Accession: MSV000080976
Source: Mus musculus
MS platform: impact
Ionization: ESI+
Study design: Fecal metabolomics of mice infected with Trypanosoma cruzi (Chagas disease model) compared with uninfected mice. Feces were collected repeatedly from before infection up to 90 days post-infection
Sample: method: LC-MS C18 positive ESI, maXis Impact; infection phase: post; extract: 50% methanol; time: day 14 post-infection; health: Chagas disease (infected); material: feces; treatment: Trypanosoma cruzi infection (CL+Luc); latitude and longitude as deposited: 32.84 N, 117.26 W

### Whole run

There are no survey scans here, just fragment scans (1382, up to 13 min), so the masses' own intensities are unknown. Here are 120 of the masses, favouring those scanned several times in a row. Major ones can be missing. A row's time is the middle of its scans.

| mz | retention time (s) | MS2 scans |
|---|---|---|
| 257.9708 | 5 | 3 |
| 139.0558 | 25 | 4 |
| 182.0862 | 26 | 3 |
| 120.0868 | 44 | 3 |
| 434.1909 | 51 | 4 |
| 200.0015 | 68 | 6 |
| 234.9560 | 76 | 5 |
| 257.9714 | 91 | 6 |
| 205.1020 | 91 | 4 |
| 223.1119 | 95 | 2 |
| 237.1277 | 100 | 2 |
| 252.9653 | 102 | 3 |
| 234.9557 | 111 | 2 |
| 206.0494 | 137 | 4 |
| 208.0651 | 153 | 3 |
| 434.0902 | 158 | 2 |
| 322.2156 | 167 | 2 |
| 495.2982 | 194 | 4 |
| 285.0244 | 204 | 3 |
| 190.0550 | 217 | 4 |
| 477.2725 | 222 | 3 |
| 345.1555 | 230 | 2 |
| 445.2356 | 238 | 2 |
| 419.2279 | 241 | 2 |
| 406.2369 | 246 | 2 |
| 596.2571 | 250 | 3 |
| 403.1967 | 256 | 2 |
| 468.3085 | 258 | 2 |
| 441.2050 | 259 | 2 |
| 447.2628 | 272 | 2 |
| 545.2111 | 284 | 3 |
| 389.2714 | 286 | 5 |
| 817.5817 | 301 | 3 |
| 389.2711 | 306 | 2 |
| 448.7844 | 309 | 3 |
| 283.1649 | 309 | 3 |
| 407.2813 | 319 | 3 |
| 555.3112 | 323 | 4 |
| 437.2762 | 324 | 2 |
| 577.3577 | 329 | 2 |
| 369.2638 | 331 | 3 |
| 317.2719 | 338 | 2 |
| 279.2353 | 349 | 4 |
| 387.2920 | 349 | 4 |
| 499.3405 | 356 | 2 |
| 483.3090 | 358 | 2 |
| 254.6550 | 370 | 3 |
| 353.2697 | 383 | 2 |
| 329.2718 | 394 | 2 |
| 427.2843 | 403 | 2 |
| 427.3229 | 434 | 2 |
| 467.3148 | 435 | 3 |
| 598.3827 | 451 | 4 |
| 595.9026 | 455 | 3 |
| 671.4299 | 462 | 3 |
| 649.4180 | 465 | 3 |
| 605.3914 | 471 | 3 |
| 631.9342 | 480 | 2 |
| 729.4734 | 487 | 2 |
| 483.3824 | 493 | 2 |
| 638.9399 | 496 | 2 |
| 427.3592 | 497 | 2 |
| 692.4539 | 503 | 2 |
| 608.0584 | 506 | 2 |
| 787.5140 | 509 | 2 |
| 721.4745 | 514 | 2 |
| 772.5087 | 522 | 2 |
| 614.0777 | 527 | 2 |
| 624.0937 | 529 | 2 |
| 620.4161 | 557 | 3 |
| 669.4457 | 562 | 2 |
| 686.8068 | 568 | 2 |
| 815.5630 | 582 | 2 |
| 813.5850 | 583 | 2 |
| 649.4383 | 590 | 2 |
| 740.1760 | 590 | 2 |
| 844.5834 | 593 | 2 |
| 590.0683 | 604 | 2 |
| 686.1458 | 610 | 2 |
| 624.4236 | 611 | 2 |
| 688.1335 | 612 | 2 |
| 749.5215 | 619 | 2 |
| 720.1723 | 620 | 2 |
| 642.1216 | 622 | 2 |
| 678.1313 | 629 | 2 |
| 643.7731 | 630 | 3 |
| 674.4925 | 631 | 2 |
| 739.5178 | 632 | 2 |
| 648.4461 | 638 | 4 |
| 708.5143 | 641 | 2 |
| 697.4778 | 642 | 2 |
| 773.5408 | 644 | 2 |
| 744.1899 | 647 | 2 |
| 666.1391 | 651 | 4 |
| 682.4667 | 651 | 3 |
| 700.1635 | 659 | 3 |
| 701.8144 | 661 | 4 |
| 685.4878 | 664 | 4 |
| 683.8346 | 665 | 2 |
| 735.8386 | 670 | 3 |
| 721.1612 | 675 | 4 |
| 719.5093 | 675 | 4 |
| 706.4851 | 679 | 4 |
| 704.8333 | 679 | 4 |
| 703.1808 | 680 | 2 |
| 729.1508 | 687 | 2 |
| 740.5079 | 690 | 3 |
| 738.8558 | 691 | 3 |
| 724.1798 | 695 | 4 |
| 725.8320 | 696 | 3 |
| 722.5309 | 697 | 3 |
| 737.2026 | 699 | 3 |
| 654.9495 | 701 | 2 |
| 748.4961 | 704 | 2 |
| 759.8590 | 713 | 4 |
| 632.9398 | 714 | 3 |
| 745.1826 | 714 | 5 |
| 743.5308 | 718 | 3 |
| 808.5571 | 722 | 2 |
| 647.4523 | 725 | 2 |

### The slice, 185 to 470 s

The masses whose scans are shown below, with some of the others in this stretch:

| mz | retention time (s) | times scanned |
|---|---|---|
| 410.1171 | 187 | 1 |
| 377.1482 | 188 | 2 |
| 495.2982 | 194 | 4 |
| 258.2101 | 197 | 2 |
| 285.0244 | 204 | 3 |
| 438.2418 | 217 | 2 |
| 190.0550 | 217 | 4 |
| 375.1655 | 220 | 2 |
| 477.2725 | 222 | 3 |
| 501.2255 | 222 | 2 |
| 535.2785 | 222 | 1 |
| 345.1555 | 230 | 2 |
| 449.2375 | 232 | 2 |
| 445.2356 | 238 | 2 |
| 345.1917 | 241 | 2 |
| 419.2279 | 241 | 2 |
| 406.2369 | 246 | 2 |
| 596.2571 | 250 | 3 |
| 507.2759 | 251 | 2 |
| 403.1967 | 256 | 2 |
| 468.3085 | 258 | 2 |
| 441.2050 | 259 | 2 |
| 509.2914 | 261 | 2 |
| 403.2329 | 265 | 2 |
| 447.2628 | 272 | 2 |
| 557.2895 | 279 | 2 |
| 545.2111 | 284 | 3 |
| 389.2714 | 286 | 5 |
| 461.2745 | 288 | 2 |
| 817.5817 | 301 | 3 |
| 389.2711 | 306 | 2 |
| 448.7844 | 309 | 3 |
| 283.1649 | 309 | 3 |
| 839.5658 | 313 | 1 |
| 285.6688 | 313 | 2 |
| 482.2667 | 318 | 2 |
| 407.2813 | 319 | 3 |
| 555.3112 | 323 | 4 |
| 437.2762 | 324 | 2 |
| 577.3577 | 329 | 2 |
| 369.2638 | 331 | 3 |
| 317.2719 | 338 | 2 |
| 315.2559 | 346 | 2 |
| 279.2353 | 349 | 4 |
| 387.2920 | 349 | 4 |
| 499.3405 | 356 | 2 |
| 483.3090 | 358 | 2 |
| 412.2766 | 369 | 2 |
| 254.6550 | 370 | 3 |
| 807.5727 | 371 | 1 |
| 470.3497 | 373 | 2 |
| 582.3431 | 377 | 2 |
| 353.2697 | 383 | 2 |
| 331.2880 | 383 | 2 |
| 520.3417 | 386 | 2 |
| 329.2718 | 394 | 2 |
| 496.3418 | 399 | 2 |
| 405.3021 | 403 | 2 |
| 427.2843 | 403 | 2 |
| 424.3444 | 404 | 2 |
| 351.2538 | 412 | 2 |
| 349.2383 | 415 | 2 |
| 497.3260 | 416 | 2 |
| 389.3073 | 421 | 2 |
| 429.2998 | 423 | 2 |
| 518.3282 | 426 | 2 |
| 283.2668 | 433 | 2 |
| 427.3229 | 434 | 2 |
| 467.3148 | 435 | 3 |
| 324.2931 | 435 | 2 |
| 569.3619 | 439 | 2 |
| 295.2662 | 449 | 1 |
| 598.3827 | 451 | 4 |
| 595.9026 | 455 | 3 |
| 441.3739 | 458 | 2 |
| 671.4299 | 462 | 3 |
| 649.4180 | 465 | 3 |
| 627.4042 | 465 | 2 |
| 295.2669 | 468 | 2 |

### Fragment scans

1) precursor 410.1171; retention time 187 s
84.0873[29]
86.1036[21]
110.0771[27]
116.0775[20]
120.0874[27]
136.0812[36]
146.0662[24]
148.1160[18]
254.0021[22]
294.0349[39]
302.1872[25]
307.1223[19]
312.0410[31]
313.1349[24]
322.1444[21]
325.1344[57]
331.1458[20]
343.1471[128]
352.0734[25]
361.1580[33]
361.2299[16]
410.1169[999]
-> Level 4: C22H17F2N3OS | [M+H]+.
Peak formulas, by exact mass: 307.1223 = C22H15N2+; 312.0410 = C16H8F2N3S+ (loss of C6H10O); 313.1349 = C21H17N2O+ (loss of CHF2NS); 322.1444 = C21H18F2N+ (loss of CN2OS); 325.1344 = C22H17N2O+ (loss of HF2NS); 352.0734 = C19H12F2N3S+ (loss of C3H6O); 410.1169 = C22H18F2N3OS+ precursor

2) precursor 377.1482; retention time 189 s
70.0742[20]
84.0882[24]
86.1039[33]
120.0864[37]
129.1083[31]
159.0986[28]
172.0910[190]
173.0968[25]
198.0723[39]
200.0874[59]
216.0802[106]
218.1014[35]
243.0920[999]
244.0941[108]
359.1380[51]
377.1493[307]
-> Riboflavin, Cc1cc2nc3c(=O)[nH]c(=O)nc-3n(CC(O)C(O)C(O)CO)c2cc1C; C17H20N4O6, [M+H]+. No standard was run. Confidence 0.92.
Peak formulas, by exact mass: 200.0874 = C4H14N3O6+; 359.1380 = C17H19N4O5+ (loss of H2O); 377.1493 = C17H21N4O6+ precursor
Ranked candidates for C17H20N4O6 [M+H]+: 0.92 Riboflavin, Cc1cc2nc3c(=O)[nH]c(=O)nc-3n(CC(O)C(O)C(O)CO)c2cc1C; 0.08 none of these

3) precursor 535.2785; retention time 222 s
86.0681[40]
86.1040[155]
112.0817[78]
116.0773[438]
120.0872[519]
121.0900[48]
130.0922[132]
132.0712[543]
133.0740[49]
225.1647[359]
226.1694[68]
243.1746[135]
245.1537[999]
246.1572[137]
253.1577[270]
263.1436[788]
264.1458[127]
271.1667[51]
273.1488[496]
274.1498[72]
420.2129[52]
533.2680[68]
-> C26H39N4O8+; most likely C26H38N4O8 as [M+H]+. No structure assigned. Confidence 0.93.
Peak formulas, by exact mass: 225.1647 = C17H21+; 253.1577 = C13H21N2O3+; 263.1436 = C19H19O+; 271.1667 = C13H23N2O4+; 420.2129 = C21H30N3O6+

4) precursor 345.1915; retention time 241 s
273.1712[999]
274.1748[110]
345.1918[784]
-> C15H30NaO7+; most likely C15H30O7 as [M+Na]+. No structure assigned. Confidence 0.98.
Ranked candidates for C15H30O7 [M+Na]+: 0.22 CC(O)COC(C)COC(C)COC(C)COCCC(=O)O; 0.12 CC(O)COC(C)COC(C)COC(C)COC(C)C(=O)O (in silico); 0.07 CCCCOCCOCCOCCOCCOCCC(=O)O; 0.59 none of these

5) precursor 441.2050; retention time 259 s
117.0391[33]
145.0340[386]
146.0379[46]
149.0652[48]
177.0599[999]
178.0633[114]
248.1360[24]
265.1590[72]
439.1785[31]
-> Diferuloyl putrescine, COc1cc(C=CC(=O)NCCCCNC(=O)C=Cc2ccc(O)c(OC)c2)ccc1O; C24H28N2O6, [M+H]+. No standard was run. Confidence 0.94.
Peak formulas, by exact mass: 265.1590 = C19H21O+
Ranked candidates for C24H28N2O6 [M+H]+: 0.94 Diferuloyl putrescine, COc1cc(C=CC(=O)NCCCCNC(=O)C=Cc2ccc(O)c(OC)c2)ccc1O; 0.06 none of these

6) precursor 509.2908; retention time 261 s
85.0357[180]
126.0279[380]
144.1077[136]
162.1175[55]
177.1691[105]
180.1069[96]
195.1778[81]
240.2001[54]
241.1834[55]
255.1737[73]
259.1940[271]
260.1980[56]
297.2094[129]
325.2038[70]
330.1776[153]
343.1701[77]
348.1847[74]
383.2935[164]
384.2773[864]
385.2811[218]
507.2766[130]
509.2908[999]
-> C23H45N2O8S+; most likely C23H44N2O8S as [M+H]+. No structure assigned. Confidence 0.94.
Peak formulas, by exact mass: 180.1069 = C7H18NO2S+; 297.2094 = C17H29O4+; 330.1776 = C16H28NO4S+; 348.1847 = C16H30NO5S+; 383.2935 = C21H39N2O4+; 384.2773 = C21H38NO5+; 509.2908 = C23H45N2O8S+ precursor
Ranked candidates for C23H44N2O8S [M+H]+: 0.22 C[N+](C)(C)CC(CC(=O)[O-])OC(=O)CCCCCCCCCCCCC(=O)NCCS(=O)(=O)O (in silico); 0.78 none of these

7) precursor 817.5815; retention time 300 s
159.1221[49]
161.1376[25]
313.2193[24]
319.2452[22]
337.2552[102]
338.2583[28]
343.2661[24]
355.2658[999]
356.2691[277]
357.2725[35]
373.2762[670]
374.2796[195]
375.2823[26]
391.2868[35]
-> Tentative composition C48H81O10+. Confidence 0.72.
Peak formulas, by exact mass: 337.2552 = C24H33O+; 355.2658 = C24H35O2+; 373.2762 = C24H37O3+

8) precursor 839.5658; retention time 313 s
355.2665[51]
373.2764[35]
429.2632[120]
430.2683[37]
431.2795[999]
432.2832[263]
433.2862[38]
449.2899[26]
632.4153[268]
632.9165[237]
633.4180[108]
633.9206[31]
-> Composition C48H80NaO10+; not identified further. Confidence 1.00.
Peak formulas, by exact mass: 355.2665 = C24H35O2+

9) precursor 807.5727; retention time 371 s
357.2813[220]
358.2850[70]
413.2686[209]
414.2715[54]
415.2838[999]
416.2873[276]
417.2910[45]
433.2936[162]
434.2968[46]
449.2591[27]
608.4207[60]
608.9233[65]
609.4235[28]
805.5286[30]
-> Composition C48H80NaO8+; not identified further. Confidence 1.00.

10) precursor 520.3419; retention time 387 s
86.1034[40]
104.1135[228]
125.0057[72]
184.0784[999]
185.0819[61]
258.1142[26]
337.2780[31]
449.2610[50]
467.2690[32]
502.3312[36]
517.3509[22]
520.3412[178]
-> C26H51NO7P+; most likely C26H50NO7P as [M+H]+. No structure assigned. A better scan would help confirm this. Confidence 0.90.
Peak formulas, by exact mass: 184.0784 = C12H10NO+; 520.3412 = C26H51NO7P+ precursor

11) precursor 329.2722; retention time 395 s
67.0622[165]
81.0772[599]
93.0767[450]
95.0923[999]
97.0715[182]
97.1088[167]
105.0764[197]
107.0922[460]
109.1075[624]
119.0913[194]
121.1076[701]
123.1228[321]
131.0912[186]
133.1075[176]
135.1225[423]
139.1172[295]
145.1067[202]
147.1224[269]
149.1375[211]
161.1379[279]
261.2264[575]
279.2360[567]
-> Composition C19H37O4+; not identified further. Much of the strong signal is not assigned to this ion.

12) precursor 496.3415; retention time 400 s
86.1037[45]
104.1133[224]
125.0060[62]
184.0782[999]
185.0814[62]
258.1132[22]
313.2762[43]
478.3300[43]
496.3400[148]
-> Composition C24H51NO7P+; not identified further. Confidence 0.99.
Peak formulas, by exact mass: 184.0782 = C12H10NO+; 313.2762 = C19H37O3+; 478.3300 = C24H49NO6P+ (loss of H2O); 496.3400 = C24H51NO7P+ precursor

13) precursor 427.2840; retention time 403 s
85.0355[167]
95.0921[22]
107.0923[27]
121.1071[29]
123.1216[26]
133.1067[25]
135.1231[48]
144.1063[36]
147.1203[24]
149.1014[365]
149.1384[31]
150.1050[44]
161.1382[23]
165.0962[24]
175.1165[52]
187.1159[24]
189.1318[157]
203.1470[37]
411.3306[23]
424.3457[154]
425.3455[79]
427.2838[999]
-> Tentative composition C25H40NaO4+. Another ion of the same compound would help confirm this.

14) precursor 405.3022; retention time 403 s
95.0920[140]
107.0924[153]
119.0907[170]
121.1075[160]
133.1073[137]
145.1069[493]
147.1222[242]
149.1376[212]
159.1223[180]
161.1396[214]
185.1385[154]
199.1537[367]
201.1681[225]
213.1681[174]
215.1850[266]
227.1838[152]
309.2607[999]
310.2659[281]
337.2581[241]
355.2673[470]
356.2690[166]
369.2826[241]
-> Composition C25H41O4+; not identified further. A better scan would help confirm this. Much of the strong signal is not assigned to this ion.

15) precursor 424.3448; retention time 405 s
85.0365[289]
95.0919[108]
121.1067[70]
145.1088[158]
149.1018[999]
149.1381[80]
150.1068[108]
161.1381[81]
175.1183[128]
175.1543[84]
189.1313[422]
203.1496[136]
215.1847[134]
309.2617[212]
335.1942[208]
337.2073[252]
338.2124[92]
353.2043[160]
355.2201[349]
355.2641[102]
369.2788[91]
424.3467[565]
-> Tentative composition C25H46NO4+. A better scan would help confirm this. Much of the strong signal is not assigned to this ion.

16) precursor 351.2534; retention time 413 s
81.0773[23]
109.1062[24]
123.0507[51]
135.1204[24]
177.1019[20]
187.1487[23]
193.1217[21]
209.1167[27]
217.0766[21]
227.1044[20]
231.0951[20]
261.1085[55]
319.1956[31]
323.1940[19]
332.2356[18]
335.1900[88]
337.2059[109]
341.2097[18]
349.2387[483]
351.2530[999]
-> Ranked ion formulas (unconfirmed): C21H35O4+, score 0.19.

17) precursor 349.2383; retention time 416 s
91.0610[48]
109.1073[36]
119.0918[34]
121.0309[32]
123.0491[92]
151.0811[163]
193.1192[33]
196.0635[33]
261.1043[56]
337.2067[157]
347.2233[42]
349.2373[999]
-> Tentative composition C21H33O4+. A better scan would help confirm this.

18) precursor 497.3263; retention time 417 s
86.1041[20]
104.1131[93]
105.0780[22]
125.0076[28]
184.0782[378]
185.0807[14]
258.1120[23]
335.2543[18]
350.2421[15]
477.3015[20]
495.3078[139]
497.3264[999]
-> Tentative composition C29H46NaO5+. A better scan would help confirm this.

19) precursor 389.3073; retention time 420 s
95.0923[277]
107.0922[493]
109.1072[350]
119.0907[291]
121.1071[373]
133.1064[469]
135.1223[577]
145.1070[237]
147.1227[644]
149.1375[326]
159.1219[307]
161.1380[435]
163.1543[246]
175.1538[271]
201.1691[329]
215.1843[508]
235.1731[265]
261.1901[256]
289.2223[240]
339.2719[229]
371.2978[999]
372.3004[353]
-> Composition C25H41O3+; not identified further. Much of the strong signal is not assigned to this ion.

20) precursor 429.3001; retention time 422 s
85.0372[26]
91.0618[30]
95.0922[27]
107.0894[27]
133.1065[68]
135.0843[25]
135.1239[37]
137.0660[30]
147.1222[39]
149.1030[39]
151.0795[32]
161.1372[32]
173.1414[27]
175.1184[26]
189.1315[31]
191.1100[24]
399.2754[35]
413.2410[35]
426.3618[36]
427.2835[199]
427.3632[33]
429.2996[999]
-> Tentative composition C25H42NaO4+. A better scan would help confirm this.

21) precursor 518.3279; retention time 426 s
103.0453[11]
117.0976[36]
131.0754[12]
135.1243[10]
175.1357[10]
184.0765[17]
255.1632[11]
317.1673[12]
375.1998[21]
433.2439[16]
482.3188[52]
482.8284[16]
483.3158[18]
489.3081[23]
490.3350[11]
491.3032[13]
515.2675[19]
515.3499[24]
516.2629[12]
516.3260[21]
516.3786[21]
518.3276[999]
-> Tentative composition C26H49NO7P+. A better scan would help confirm this.

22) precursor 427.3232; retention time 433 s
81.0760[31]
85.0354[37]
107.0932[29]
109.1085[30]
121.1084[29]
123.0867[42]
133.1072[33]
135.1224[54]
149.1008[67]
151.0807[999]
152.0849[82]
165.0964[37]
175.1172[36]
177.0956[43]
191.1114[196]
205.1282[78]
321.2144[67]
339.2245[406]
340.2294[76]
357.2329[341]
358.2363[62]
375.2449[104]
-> C28H43O3+; most likely C28H42O3 as [M+H]+. No structure assigned. Much of the strong signal is not assigned to this ion.

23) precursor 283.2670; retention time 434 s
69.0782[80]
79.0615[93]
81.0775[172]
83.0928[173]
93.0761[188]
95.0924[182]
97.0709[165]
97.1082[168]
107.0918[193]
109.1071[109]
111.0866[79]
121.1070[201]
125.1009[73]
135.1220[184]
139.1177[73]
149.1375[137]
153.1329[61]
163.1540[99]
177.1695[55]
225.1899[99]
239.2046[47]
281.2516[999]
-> Tentative composition C18H35O2+. Much of the strong signal is not assigned to this ion.

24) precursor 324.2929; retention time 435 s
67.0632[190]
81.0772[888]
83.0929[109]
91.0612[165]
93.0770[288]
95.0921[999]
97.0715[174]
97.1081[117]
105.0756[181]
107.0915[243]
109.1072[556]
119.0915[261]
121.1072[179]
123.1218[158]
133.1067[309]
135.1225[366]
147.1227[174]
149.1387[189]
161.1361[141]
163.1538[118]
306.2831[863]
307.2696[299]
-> Tentative composition C20H38NO2+. A better scan would help confirm this. Much of the strong signal is not assigned to this ion.

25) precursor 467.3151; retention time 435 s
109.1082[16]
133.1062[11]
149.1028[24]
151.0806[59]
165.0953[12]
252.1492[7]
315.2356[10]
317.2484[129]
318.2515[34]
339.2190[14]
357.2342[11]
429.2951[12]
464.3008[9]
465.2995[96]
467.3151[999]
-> Tentative composition C28H44NaO4+. A better scan would help confirm this.

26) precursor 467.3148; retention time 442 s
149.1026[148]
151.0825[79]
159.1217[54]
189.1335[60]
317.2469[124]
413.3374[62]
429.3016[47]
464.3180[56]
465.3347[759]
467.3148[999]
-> Tentative composition C28H44NaO4+. A better scan would help confirm this.

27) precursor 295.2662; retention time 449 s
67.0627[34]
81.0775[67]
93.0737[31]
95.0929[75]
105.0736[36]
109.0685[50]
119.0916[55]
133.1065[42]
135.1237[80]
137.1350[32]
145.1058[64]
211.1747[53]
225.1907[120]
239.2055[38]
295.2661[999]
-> Tentative composition C19H35O2+. A better scan would help confirm this.

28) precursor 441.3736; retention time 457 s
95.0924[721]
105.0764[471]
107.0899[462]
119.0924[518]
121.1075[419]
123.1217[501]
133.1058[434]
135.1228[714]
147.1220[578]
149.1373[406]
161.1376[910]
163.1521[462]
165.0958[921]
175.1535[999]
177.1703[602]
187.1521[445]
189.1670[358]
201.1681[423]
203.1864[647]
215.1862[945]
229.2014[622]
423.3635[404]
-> Composition C30H49O2+; not identified further. Much of the strong signal is not assigned to this ion.

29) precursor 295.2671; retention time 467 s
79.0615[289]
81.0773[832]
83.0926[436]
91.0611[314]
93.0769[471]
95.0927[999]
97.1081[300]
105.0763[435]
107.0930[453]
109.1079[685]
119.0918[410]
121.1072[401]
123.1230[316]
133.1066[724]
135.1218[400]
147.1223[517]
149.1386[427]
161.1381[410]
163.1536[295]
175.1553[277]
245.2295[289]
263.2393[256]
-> Tentative composition C19H35O2+. Much of the strong signal is not assigned to this ion.

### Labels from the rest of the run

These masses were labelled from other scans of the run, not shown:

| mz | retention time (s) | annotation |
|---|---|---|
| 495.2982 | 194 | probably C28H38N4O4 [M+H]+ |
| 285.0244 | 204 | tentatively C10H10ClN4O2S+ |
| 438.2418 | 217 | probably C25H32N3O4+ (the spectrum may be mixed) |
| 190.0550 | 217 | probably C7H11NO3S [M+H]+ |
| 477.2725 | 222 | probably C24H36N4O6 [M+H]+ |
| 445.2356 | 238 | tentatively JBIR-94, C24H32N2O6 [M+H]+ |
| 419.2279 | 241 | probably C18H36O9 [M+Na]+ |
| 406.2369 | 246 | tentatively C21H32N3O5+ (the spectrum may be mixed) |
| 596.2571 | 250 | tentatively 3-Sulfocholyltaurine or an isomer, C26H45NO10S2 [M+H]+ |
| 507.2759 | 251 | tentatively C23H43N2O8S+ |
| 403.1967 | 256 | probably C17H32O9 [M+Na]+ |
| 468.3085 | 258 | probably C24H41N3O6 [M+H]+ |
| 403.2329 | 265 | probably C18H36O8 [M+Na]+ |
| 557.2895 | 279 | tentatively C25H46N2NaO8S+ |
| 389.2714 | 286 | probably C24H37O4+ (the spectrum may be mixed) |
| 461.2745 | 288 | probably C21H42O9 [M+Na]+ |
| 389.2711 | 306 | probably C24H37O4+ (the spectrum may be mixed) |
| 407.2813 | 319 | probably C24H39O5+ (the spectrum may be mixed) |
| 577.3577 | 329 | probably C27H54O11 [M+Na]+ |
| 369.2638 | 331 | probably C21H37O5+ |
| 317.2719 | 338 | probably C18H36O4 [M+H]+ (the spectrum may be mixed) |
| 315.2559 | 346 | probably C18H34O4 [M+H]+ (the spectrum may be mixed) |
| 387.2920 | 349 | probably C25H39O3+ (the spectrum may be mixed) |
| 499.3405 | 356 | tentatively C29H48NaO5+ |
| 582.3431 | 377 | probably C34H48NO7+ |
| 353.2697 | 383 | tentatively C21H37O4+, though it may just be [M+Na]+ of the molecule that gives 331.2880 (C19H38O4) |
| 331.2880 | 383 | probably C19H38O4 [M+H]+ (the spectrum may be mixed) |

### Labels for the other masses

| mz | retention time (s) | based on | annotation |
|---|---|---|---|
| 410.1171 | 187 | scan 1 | probably C22H17F2N3OS [M+H]+ |
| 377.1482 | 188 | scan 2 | Riboflavin, C17H20N4O6 [M+H]+ |
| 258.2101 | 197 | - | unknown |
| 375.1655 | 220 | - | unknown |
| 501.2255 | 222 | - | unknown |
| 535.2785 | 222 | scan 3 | probably C26H38N4O8 [M+H]+ |
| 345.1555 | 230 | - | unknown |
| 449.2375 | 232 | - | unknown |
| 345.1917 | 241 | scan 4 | probably C15H30O7 [M+Na]+ |
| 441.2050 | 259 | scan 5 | Diferuloyl putrescine, C24H28N2O6 [M+H]+ |
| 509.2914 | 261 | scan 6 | probably C23H44N2O8S [M+H]+ |
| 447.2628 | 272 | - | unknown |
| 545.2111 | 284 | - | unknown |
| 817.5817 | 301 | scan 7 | tentatively C48H81O10+ |
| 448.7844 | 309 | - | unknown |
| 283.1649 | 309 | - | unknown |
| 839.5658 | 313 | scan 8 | C48H80NaO10+ |
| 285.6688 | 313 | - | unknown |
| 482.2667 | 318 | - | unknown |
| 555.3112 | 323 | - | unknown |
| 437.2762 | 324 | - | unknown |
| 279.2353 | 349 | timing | probably [M+H-2H2O]+ of the molecule that gives 315.2559 (C18H34O4) |
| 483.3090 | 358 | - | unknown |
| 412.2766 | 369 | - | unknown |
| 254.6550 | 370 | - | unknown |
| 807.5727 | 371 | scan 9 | C48H80NaO8+ |
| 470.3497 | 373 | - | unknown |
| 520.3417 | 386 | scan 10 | probably C26H50NO7P [M+H]+ |
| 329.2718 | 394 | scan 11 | probably C19H37O4+ (the spectrum may be mixed) |
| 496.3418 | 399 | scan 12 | C24H51NO7P+ |
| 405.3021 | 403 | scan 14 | probably C25H41O4+ (the spectrum may be mixed) |
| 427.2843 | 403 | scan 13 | tentatively C25H40NaO4+ |
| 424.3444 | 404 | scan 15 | tentatively C25H46NO4+ (the spectrum may be mixed) |
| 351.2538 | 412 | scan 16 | unknown |
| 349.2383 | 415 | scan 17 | tentatively C21H33O4+ |
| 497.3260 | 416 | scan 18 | tentatively C29H46NaO5+ |
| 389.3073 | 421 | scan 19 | probably C25H41O3+ (the spectrum may be mixed) |
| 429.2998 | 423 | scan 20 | tentatively C25H42NaO4+ |
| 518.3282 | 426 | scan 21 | tentatively C26H49NO7P+ |
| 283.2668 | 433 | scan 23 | tentatively C18H35O2+ (the spectrum may be mixed) |
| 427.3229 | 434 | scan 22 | probably C28H42O3 [M+H]+ (the spectrum may be mixed) |
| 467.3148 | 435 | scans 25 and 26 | tentatively C28H44NaO4+ |
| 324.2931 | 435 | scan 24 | tentatively C20H38NO2+ (the spectrum may be mixed) |
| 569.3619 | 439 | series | likely a PEG-type polymer or detergent, in a series 44.026 Da apart in neutral mass |
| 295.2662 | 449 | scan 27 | tentatively C19H35O2+ |
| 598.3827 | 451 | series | likely a PEG-type polymer or detergent, in a series 44.026 Da apart in neutral mass |
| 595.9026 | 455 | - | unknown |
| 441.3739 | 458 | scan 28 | probably C30H49O2+ (the spectrum may be mixed) |
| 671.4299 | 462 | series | likely a PEG-type polymer or detergent, in a series 44.026 Da apart in neutral mass |
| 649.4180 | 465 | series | likely a PEG-type polymer or detergent, in a series 44.026 Da apart in neutral mass |
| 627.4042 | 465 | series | likely a PEG-type polymer or detergent, in a series 44.026 Da apart in neutral mass |
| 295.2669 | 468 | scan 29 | tentatively C19H35O2+ (the spectrum may be mixed) |

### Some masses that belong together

- At 346 s, 2 masses probably come from one molecule, C18H34O4: 315.2559 [M+H]+ and 279.2353 [M+H-2H2O]+.